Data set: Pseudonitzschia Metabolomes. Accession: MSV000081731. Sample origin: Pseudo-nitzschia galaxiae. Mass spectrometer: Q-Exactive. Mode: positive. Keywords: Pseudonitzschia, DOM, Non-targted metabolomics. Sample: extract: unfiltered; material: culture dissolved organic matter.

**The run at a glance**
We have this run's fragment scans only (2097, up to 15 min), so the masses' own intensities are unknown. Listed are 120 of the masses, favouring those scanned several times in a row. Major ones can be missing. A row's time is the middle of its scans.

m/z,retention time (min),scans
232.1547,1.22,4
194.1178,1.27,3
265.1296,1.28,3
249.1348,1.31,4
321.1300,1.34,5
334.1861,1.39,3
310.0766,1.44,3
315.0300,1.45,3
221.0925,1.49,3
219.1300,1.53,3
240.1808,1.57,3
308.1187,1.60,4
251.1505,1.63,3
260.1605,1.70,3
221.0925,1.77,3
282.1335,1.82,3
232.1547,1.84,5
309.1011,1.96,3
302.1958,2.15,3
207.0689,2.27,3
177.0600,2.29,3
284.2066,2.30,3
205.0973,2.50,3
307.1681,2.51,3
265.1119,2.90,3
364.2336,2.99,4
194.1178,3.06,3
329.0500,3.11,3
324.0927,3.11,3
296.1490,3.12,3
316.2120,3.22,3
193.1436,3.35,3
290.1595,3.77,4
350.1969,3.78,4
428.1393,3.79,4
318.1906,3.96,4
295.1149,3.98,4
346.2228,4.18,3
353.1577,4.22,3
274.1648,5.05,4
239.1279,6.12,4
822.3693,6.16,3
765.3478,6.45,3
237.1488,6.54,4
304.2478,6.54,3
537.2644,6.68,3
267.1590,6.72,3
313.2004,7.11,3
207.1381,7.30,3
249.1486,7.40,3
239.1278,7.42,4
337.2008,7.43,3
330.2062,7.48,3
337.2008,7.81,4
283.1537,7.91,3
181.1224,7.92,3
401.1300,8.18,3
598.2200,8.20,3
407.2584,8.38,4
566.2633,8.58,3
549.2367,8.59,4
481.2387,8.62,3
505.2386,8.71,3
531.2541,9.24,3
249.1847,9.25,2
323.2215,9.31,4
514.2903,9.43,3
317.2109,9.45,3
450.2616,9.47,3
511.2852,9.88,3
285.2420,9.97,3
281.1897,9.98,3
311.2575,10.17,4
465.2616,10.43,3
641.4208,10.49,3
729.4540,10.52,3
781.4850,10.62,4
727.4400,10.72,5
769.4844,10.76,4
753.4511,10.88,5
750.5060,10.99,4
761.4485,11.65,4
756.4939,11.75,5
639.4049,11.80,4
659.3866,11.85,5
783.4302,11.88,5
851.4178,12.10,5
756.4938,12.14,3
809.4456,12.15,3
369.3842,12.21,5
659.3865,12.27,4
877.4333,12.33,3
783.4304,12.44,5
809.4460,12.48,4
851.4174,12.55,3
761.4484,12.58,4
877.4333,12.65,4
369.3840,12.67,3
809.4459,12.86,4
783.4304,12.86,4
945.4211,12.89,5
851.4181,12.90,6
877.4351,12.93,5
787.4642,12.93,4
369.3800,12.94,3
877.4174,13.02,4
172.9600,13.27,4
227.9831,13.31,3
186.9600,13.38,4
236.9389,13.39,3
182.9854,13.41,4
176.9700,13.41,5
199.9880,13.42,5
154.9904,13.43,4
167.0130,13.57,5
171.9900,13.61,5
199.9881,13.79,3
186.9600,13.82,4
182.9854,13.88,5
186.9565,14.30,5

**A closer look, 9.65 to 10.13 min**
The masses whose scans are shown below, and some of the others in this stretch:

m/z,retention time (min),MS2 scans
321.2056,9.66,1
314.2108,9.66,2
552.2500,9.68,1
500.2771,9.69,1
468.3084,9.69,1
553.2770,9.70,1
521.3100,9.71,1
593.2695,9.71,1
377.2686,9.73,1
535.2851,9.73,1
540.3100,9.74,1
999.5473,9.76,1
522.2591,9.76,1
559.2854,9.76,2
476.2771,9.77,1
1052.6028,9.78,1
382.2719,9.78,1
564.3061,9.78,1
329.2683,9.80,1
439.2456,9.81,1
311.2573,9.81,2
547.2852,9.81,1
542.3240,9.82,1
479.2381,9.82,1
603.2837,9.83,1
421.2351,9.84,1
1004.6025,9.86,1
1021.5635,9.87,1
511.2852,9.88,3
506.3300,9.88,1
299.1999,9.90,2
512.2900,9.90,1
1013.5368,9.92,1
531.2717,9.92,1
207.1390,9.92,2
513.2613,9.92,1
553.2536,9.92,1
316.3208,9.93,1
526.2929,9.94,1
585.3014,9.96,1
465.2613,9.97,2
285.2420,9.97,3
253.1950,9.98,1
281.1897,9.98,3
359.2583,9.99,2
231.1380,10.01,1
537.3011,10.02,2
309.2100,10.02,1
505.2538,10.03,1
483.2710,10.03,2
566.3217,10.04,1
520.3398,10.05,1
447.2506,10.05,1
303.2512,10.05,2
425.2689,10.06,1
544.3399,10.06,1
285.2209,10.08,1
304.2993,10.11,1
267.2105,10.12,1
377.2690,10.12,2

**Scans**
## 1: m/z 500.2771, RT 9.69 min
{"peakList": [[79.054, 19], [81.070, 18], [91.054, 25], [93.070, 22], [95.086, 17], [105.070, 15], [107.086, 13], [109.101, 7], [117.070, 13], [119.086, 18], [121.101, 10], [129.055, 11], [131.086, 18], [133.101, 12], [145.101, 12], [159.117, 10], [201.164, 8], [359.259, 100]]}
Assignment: LPE 20:5, C25H42NO7P, [M+H]+; lysophosphatidylethanolamine by its class-specific fragments. The chain is known only by its carbons and double bonds.
Annotated peaks: 79.054 = C6H7+; 81.070 = C6H9+; 91.054 = C7H7+; 93.070 = C7H9+; 95.086 = C7H11+; 105.070 = C8H9+; 107.086 = C8H11+; 109.101 = C8H13+; 117.070 = C9H9+; 119.086 = C9H11+; 121.101 = C9H13+; 129.055 = C6H9O3+; 131.086 = C10H11+; 133.101 = C10H13+; 145.101 = C11H13+; 159.117 = C12H15+; 201.164 = C15H21+; 359.259 = C23H35O3+ loss of C2H8NO4P

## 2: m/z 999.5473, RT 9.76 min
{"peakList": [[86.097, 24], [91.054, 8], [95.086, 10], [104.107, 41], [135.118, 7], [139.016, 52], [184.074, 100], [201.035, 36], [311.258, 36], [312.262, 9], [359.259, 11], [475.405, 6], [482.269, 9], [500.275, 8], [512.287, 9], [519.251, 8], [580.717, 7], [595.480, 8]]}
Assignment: Best ion formula, uncertain: C50H85N2O14P2+. Another ion of the same compound would help confirm this. Estimated probability 0.56.
Annotated peaks: 86.097 = C5H12N+; 91.054 = C7H7+; 95.086 = C7H11+; 104.107 = C5H14NO+; 135.118 = C10H15+; 139.016 = C3H8O4P+; 184.074 = C5H15NO4P+; 311.258 = C19H35O3+; 512.287 = C26H42NO9+; 519.251 = C28H40O7P+

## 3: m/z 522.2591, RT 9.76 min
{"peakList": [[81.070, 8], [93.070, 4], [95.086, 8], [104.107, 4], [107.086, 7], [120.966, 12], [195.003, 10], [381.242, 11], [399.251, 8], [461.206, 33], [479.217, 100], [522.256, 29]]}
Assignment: Elutes with scan 1, and together they fit one molecule, C25H42NO7P, as [M+H]+ there and [M+Na]+ here. Tentatively the lipid LPE 20:5 (C25H42NO7P, [M+Na]+). Estimated probability 0.67.
Annotated peaks: 81.070 = C6H9+; 93.070 = C7H9+; 95.086 = C7H11+; 104.107 = C5H14NO+; 107.086 = C8H11+; 195.003 = C3H9NaO6P+; 461.206 = C23H35NaO6P+ loss of C2H7NO; 479.217 = C23H37NaO7P+ loss of C2H5N; 522.256 = precursor

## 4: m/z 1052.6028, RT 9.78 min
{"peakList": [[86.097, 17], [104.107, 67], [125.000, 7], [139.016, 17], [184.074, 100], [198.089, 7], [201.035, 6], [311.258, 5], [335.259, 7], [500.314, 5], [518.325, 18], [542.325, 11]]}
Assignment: By mass alone: 104.107 C5H14NO+, 86.097 C5H12N+. No confident formula. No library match.

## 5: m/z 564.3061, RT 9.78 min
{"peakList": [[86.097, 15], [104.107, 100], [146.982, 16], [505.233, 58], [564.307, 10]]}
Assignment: Tentatively the lipid LPC 20:5 (C28H48NO7P, [M+Na]+). Estimated probability 0.51.
Annotated peaks: 86.097 = C5H12N+; 104.107 = C5H14NO+; 146.982 = C2H5NaO4P+; 505.233 = C25H39NaO7P+ loss of C3H9N; 564.307 = precursor

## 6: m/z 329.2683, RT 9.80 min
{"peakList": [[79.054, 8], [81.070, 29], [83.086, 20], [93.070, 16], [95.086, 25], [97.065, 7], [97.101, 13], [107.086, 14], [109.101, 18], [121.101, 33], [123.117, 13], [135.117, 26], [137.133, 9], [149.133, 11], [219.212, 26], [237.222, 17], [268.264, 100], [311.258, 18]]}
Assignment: Composition C19H37O4+; not identified further. Estimated probability 1.00. Likely class: Glycerolipids.
Annotated peaks: 79.054 = C6H7+; 81.070 = C6H9+; 83.086 = C6H11+; 93.070 = C7H9+; 95.086 = C7H11+; 97.065 = C6H9O+; 97.101 = C7H13+; 107.086 = C8H11+; 109.101 = C8H13+; 121.101 = C9H13+; 123.117 = C9H15+; 135.117 = C10H15+; 137.133 = C10H17+ loss of C9H20O4; 149.133 = C11H17+; 219.212 = C16H27+; 237.222 = C16H29O+ loss of C3H8O3; 311.258 = C19H35O3+ loss of H2O

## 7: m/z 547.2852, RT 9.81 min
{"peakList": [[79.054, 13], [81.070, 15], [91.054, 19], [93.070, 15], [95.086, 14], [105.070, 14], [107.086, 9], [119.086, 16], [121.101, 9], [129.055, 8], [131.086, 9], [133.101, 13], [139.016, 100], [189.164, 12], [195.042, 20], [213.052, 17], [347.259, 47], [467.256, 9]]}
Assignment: By mass alone: 133.101 C10H13+, 131.086 C10H11+, 129.055 C6H9O3+, 121.101 C9H13+, 119.086 C9H11+, 107.086 C8H11+, 105.070 C8H9+, 95.086 C7H11+, 93.070 C7H9+, 91.054 C7H7+, 81.070 C6H9+, 79.054 C6H7+. Ranked ion formulas (unconfirmed): C27H48O7PS+, score 0.12. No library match.

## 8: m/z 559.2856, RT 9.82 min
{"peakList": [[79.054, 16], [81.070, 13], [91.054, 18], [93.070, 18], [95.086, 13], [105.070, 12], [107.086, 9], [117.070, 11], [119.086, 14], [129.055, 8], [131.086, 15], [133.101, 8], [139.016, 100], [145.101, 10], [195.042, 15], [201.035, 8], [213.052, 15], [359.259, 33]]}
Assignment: Best ion formula, uncertain: C28H48O7PS+. Estimated probability 0.85.
Annotated peaks: 79.054 = C6H7+; 81.070 = C6H9+; 91.054 = C7H7+; 93.070 = C7H9+; 95.086 = C7H11+; 105.070 = C8H9+; 107.086 = C8H11+; 117.070 = C9H9+; 119.086 = C9H11+; 129.055 = C6H9O3+; 131.086 = C10H11+; 133.101 = C10H13+; 139.016 = C3H8O4P+; 145.101 = C11H13+; 195.042 = C6H12O5P+; 213.052 = C6H14O6P+; 359.259 = C23H35O3+

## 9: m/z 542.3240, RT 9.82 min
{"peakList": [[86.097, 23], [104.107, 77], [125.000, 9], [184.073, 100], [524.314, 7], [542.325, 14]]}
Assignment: Comes out with scan 5, and the two masses fit one molecule, C28H48NO7P, as [M+Na]+ there and [M+H]+ here. LPC 20:5, C28H48NO7P, [M+H]+; lysophosphatidylcholine by its class-specific fragments.
Annotated peaks: 86.097 = C5H12N+; 104.107 = C5H14NO+; 125.000 = C2H6O4P+; 184.073 = C5H15NO4P+; 524.314 = C28H47NO6P+ loss of H2O; 542.325 = precursor

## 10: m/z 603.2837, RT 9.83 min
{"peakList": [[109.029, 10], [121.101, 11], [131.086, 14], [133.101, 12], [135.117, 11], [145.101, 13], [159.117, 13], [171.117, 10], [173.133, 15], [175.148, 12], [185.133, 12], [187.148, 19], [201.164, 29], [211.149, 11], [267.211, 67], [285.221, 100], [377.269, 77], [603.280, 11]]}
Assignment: Tentatively the lipid SQMG 20:5 (C29H46O11S, [M+H]+). Estimated probability 0.71.
Annotated peaks: 109.029 = C6H5O2+; 121.101 = C9H13+; 131.086 = C10H11+; 133.101 = C10H13+; 135.117 = C10H15+; 145.101 = C11H13+; 159.117 = C12H15+; 171.117 = C13H15+; 173.133 = C13H17+; 175.148 = C13H19+; 185.133 = C14H17+; 187.148 = C14H19+; 201.164 = C15H21+; 211.149 = C16H19+; 267.211 = C20H27+; 285.221 = C20H29O+; 377.269 = C23H37O4+; 603.280 = precursor

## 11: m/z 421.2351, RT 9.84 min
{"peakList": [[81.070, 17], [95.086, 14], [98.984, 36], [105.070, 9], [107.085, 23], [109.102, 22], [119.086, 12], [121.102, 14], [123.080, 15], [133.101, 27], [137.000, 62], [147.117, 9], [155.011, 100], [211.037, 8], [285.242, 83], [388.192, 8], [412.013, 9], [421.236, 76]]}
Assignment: Probably LPG 14:0, C20H41O9P, as [M+H-2H2O]+. Estimated probability 0.76.
Annotated peaks: 81.070 = C6H9+; 95.086 = C7H11+; 98.984 = H4O4P+; 105.070 = C8H9+; 107.085 = C8H11+; 109.102 = C8H13+; 119.086 = C9H11+; 121.102 = C9H13+; 123.080 = C8H11O+; 133.101 = C10H13+; 137.000 = C3H6O4P+; 147.117 = C11H15+; 155.011 = C3H8O5P+; 211.037 = C6H12O6P+; 285.242 = C17H33O3+ loss of C3H5O4P; 421.236 = precursor

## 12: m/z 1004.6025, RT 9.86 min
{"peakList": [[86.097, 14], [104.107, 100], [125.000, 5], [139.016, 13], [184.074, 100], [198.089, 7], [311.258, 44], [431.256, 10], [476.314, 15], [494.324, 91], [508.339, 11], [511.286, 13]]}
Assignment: By mass alone: 104.107 C5H14NO+, 86.097 C5H12N+. No confident formula. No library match.

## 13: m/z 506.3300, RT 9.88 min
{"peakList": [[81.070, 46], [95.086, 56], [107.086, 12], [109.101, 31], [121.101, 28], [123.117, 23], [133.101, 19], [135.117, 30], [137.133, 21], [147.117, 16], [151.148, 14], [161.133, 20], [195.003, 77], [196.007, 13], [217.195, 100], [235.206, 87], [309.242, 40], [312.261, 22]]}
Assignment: By mass alone: 161.133 C12H17+, 151.148 C11H19+, 147.117 C11H15+, 137.133 C10H17+, 135.117 C10H15+, 133.101 C10H13+, 123.117 C9H15+, 121.101 C9H13+, 109.101 C8H13+, 107.086 C8H11+, 95.086 C7H11+, 81.070 C6H9+. No confident formula. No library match.

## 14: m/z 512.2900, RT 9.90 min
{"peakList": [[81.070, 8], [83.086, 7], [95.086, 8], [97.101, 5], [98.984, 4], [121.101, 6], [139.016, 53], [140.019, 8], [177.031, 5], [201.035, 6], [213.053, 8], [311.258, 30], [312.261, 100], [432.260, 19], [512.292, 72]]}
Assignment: By mass alone: 121.101 C9H13+, 95.086 C7H11+, 83.086 C6H11+, 81.070 C6H9+. No confident formula. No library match.

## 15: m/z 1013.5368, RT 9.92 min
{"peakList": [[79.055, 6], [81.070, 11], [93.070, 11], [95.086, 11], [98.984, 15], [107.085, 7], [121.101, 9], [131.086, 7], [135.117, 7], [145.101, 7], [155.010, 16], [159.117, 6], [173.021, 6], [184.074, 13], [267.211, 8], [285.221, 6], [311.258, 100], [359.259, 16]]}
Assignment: By mass alone: 159.117 C12H15+, 145.101 C11H13+, 135.117 C10H15+, 131.086 C10H11+, 121.101 C9H13+, 107.085 C8H11+, 95.086 C7H11+, 93.070 C7H9+, 81.070 C6H9+, 79.055 C6H7+. No confident formula. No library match.

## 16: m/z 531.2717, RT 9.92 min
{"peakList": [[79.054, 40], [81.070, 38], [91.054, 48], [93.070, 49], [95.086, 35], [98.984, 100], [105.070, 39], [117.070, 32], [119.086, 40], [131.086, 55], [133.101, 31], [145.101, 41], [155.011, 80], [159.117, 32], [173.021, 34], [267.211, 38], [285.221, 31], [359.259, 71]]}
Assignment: Tentatively the lipid LPG 20:5 (C26H43O9P, [M+H]+). Estimated probability 0.59.
Annotated peaks: 79.054 = C6H7+; 81.070 = C6H9+; 91.054 = C7H7+; 93.070 = C7H9+; 95.086 = C7H11+; 98.984 = H4O4P+; 105.070 = C8H9+; 117.070 = C9H9+; 119.086 = C9H11+; 131.086 = C10H11+; 133.101 = C10H13+; 145.101 = C11H13+; 155.011 = C3H8O5P+; 159.117 = C12H15+; 173.021 = C3H10O6P+; 267.211 = C20H27+; 285.221 = C20H29O+; 359.259 = C23H35O3+ loss of C3H9O6P

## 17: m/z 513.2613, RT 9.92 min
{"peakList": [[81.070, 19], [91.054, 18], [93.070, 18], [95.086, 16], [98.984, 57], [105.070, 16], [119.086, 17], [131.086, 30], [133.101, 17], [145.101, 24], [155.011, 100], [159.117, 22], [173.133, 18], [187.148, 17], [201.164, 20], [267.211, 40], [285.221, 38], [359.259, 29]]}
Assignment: Comes out with scan 16, and together they fit one molecule, C26H43O9P, as [M+H]+ there and [M+H-H2O]+ here. So this ion is probably C26H42O8P+.
Annotated peaks: 81.070 = C6H9+; 91.054 = C7H7+; 93.070 = C7H9+; 95.086 = C7H11+; 98.984 = H4O4P+; 105.070 = C8H9+; 119.086 = C9H11+; 131.086 = C10H11+; 133.101 = C10H13+; 145.101 = C11H13+; 155.011 = C3H8O5P+; 159.117 = C12H15+; 173.133 = C13H17+; 187.148 = C14H19+; 201.164 = C15H21+; 267.211 = C20H27+; 285.221 = C20H29O+; 359.259 = C23H35O3+ loss of C3H7O5P

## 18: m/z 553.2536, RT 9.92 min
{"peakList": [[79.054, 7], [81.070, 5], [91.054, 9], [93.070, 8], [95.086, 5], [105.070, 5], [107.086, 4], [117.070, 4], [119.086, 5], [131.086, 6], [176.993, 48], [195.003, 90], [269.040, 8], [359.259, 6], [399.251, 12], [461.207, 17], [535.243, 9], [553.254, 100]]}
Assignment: Appears at about the same time as scan 16, and the two masses fit one molecule, C26H43O9P, as [M+H]+ there and [M+Na]+ here. Probably LPG 20:5, C26H43O9P, as [M+Na]+. Estimated probability 0.83.
Annotated peaks: 79.054 = C6H7+; 81.070 = C6H9+; 91.054 = C7H7+; 93.070 = C7H9+; 95.086 = C7H11+; 105.070 = C8H9+; 107.086 = C8H11+; 117.070 = C9H9+; 119.086 = C9H11+; 131.086 = C10H11+; 176.993 = C3H7NaO5P+; 195.003 = C3H9NaO6P+; 359.259 = C23H35O3+ loss of C3H8NaO6P; 461.207 = C23H35NaO6P+ loss of C3H8O3; 535.243 = C26H41NaO8P+ loss of H2O; 553.254 = precursor

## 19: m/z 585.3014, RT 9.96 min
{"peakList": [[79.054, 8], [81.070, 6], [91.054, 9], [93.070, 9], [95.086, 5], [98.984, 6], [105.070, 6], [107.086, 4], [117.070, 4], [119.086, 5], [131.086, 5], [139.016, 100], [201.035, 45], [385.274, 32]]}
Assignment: By mass alone: 119.086 C9H11+, 105.070 C8H9+, 93.070 C7H9+, 91.054 C7H7+, 81.070 C6H9+, 79.054 C6H7+. No confident formula. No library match.

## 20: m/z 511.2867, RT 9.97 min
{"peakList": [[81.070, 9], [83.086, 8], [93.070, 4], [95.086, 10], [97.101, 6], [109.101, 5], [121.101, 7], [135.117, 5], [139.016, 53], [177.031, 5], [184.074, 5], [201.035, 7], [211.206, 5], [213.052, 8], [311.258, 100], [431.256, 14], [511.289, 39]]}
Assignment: By mass alone: 121.101 C9H13+, 97.101 C7H13+, 95.086 C7H11+, 83.086 C6H11+, 81.070 C6H9+. No confident formula. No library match.

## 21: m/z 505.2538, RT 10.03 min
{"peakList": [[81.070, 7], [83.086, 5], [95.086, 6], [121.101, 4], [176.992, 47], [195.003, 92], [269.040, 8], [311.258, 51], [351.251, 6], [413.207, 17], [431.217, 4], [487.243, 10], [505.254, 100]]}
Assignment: Lipid LPG 16:1 (C22H43O9P, [M+Na]+); chains and positions are not fixed. Estimated probability 0.99.
Annotated peaks: 81.070 = C6H9+; 83.086 = C6H11+; 95.086 = C7H11+; 121.101 = C9H13+; 176.992 = C3H7NaO5P+; 195.003 = C3H9NaO6P+; 311.258 = C19H35O3+ loss of C3H8NaO6P; 351.251 = C19H36NaO4+ loss of C3H7O5P; 413.207 = C19H35NaO6P+ loss of C3H8O3; 431.217 = C19H37NaO7P+ loss of C3H6O2; 487.243 = C22H41NaO8P+ loss of H2O; 505.254 = precursor

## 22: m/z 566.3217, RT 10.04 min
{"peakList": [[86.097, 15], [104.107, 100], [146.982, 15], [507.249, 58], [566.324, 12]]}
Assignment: Tentatively the lipid LPC 20:4 (C28H50NO7P, [M+Na]+). Estimated probability 0.55.
Annotated peaks: 86.097 = C5H12N+; 104.107 = C5H14NO+; 146.982 = C2H5NaO4P+; 507.249 = C25H41NaO7P+ loss of C3H9N; 566.324 = precursor

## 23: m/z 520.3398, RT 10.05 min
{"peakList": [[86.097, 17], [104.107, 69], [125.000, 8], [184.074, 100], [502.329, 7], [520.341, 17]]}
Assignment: [M+H]+ of LPC 18:2, C26H50NO7P (rule-based lipid annotation).
Annotated peaks: 86.097 = C5H12N+; 104.107 = C5H14NO+; 125.000 = C2H6O4P+; 184.074 = C5H15NO4P+; 502.329 = C26H49NO6P+ loss of H2O; 520.341 = precursor

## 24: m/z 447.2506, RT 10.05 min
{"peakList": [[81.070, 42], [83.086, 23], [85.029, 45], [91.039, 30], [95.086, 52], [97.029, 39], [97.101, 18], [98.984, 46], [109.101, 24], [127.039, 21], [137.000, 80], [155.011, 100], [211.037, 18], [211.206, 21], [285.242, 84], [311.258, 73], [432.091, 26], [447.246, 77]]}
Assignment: Composition C27H36NaO4+; not identified further. Another ion of the same compound would help confirm this. Estimated probability 0.96.
Annotated peaks: 81.070 = C6H9+; 83.086 = C6H11+; 85.029 = C4H5O2+; 91.039 = C3H7O3+; 95.086 = C7H11+; 97.029 = C5H5O2+; 97.101 = C7H13+; 109.101 = C8H13+; 127.039 = C6H7O3+; 211.037 = C11H8NaO3+; 211.206 = C14H27O+; 447.246 = precursor

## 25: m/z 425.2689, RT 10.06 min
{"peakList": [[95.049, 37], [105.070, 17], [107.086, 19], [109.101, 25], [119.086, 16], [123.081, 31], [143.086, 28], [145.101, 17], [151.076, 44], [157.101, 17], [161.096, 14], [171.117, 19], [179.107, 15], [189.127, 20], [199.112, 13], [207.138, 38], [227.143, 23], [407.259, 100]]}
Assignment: Composition C27H37O4+; not identified further. Estimated probability 0.98.
Annotated peaks: 95.049 = C6H7O+; 105.070 = C8H9+; 107.086 = C8H11+; 109.101 = C8H13+; 119.086 = C9H11+; 123.081 = C8H11O+; 143.086 = C11H11+; 145.101 = C11H13+; 151.076 = C9H11O2+; 157.101 = C12H13+; 161.096 = C11H13O+; 171.117 = C13H15+; 179.107 = C11H15O2+; 189.127 = C13H17O+; 199.112 = C14H15O+; 207.138 = C13H19O2+; 227.143 = C16H19O+ loss of C11H18O3; 407.259 = C27H35O3+ loss of H2O

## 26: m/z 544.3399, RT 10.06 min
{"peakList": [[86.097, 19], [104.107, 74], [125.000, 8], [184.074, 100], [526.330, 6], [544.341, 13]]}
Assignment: Comes out with scan 22, and the two masses fit one molecule, C28H50NO7P, as [M+Na]+ there and [M+H]+ here. Level 3: LPC 20:4 | C28H50NO7P | [M+H]+.
Annotated peaks: 86.097 = C5H12N+; 104.107 = C5H14NO+; 125.000 = C2H6O4P+; 184.074 = C5H15NO4P+; 526.330 = C28H49NO6P+ loss of H2O; 544.341 = precursor

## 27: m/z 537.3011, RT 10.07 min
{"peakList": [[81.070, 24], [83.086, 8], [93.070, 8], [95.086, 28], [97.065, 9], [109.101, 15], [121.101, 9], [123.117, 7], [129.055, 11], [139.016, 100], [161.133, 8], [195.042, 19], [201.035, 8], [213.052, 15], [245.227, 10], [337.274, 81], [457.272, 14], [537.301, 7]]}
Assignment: By mass alone: 161.133 C12H17+, 129.055 C6H9O3+, 123.117 C9H15+, 121.101 C9H13+, 109.101 C8H13+, 97.065 C6H9O+, 95.086 C7H11+, 93.070 C7H9+, 83.086 C6H11+, 81.070 C6H9+. Ranked ion formulas (unconfirmed): C26H50O7PS+, score 0.10. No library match.

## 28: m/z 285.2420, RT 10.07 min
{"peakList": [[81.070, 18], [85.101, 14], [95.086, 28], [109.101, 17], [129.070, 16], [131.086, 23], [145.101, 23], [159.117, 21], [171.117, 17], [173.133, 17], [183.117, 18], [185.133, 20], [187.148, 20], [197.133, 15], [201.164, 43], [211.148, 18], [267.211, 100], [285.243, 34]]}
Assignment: Best ion formula, uncertain: C17H33O3+. This scan alone may not settle the call.

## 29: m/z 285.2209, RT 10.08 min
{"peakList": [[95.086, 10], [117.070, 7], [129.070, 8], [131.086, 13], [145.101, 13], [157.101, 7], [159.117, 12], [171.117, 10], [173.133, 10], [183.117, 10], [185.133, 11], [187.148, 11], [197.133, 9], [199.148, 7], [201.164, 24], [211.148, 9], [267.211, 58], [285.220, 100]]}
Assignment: Composition C20H29O+; not identified further. Estimated probability 1.00. Likely class: Fatty Acyls.
Annotated peaks: 95.086 = C7H11+ loss of C13H18O; 117.070 = C9H9+ loss of C11H20O; 129.070 = C10H9+ loss of C10H20O; 131.086 = C10H11+ loss of C10H18O; 145.101 = C11H13+ loss of C9H16O; 157.101 = C12H13+ loss of C8H16O; 159.117 = C12H15+ loss of C8H14O; 171.117 = C13H15+ loss of C7H14O; 173.133 = C13H17+ loss of C7H12O; 183.117 = C14H15+ loss of C6H14O; 185.133 = C14H17+ loss of C6H12O; 187.148 = C14H19+ loss of C6H10O; 197.133 = C15H17+ loss of C5H12O; 199.148 = C15H19+ loss of C5H10O; 201.164 = C15H21+ loss of C5H8O; 211.148 = C16H19+ loss of C4H10O; 267.211 = C20H27+ loss of H2O; 285.220 = precursor

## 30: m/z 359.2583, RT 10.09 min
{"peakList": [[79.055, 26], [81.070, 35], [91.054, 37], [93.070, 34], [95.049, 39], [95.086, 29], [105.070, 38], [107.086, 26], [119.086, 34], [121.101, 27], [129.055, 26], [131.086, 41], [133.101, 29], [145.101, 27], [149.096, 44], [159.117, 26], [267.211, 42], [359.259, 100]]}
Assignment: Composition C23H35O3+; not identified further. Estimated probability 1.00.
Annotated peaks: 79.055 = C6H7+; 81.070 = C6H9+; 91.054 = C7H7+; 93.070 = C7H9+; 95.049 = C6H7O+; 95.086 = C7H11+; 105.070 = C8H9+; 107.086 = C8H11+; 119.086 = C9H11+; 121.101 = C9H13+; 129.055 = C6H9O3+; 131.086 = C10H11+; 133.101 = C10H13+; 145.101 = C11H13+; 149.096 = C10H13O+; 159.117 = C12H15+; 267.211 = C20H27+ loss of C3H8O3; 359.259 = precursor

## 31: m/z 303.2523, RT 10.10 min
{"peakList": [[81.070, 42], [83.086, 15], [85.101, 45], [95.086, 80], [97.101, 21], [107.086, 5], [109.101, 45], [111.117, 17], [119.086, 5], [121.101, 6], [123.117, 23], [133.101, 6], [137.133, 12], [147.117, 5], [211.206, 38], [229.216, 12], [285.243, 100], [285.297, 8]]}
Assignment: Level 3: C17H34O4 | [M+H]+ | MG 14:0 or isomer. The spectrum gives chain length, not branching or attachment site. Class: monoacylglycerol.
Annotated peaks: 81.070 = C6H9+; 83.086 = C6H11+; 85.101 = C6H13+; 95.086 = C7H11+; 97.101 = C7H13+; 109.101 = C8H13+; 111.117 = C8H15+ loss of C9H20O4; 123.117 = C9H15+; 137.133 = C10H17+; 211.206 = C14H27O+ loss of C3H8O3; 229.216 = C14H29O2+ loss of C3H6O2; 285.243 = C17H33O3+ loss of H2O

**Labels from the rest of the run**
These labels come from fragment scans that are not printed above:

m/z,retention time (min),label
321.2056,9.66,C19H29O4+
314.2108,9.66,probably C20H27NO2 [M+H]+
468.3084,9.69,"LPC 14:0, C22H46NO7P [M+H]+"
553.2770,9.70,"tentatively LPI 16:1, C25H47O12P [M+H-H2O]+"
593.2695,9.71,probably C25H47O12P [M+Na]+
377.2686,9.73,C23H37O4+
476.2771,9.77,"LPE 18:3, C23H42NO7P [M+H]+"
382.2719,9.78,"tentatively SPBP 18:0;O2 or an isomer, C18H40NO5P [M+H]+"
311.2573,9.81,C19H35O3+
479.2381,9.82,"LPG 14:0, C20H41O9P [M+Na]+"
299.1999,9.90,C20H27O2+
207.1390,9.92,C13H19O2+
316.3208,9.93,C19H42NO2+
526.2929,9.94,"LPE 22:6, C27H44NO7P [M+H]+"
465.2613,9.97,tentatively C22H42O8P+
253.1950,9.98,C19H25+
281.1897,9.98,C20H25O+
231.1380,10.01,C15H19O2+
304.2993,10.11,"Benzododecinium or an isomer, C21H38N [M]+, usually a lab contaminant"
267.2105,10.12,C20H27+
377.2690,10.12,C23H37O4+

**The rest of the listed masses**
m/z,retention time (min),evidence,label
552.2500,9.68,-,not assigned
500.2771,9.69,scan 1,"LPE 20:5, C25H42NO7P [M+H]+"
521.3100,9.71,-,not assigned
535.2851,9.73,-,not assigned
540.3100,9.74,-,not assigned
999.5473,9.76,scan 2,tentatively C50H85N2O14P2+
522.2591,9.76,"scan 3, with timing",probably [M+Na]+ of the molecule that gives 500.2771 (LPE 20:5)
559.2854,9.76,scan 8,tentatively C28H48O7PS+
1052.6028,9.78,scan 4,not assigned
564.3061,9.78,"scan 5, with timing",probably [M+Na]+ of the molecule that gives 542.3240 (LPC 20:5)
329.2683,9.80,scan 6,C19H37O4+
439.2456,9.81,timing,probably [M+H-H2O]+ of the molecule that gives 421.2351 (likely LPG 14:0)
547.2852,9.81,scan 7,not assigned
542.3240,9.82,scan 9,"LPC 20:5, C28H48NO7P [M+H]+"
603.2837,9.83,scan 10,"tentatively SQMG 20:5, C29H46O11S [M+H]+"
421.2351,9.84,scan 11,"likely LPG 14:0, C20H41O9P [M+H-2H2O]+"
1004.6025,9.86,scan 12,not assigned
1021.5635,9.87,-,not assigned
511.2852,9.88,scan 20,not assigned
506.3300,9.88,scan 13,not assigned
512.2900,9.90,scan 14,not assigned
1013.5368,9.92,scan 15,not assigned
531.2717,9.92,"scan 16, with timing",probably [M+H]+ of the molecule that gives 553.2536 (likely LPG 20:5)
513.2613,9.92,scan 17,tentatively C26H42O8P+
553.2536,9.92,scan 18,"likely LPG 20:5, C26H43O9P [M+Na]+"
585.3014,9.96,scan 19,not assigned
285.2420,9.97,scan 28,tentatively C17H33O3+
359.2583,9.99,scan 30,C23H35O3+
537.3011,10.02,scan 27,not assigned
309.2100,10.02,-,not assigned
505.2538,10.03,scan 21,"LPG 16:1, C22H43O9P [M+Na]+"
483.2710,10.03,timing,probably [M+H]+ of the molecule that gives 505.2538 (LPG 16:1)
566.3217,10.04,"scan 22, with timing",probably [M+Na]+ of the molecule that gives 544.3399 (LPC 20:4)
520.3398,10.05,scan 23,"LPC 18:2, C26H50NO7P [M+H]+"
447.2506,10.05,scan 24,probably C27H36NaO4+
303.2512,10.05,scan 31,"tentatively MG 14:0 or an isomer, C17H34O4 [M+H]+"
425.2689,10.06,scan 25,C27H37O4+
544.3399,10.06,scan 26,"LPC 20:4, C28H50NO7P [M+H]+"
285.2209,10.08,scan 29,C20H29O+

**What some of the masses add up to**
- At 9.69 min, 2 masses probably come from one molecule, LPE 20:5 (C25H42NO7P): 500.2771 [M+H]+ and 522.2591 [M+Na]+.
- At 9.82 min, 2 masses probably come from one molecule, LPC 20:5 (C28H48NO7P): 542.3240 [M+H]+ and 564.3061 [M+Na]+.
- At 9.84 min, 2 masses probably come from one molecule, likely LPG 14:0 (C20H41O9P): 421.2351 [M+H-2H2O]+ and 439.2456 [M+H-H2O]+.
- At 9.92 min, 2 masses probably come from one molecule, likely LPG 20:5 (C26H43O9P): 553.2536 [M+Na]+ and 531.2717 [M+H]+.
- At 10.03 min, 2 masses probably come from one molecule, LPG 16:1 (C22H43O9P): 505.2538 [M+Na]+ and 483.2710 [M+H]+.
- At 10.06 min, 2 masses probably come from one molecule, LPC 20:4 (C28H50NO7P): 544.3399 [M+H]+ and 566.3217 [M+Na]+.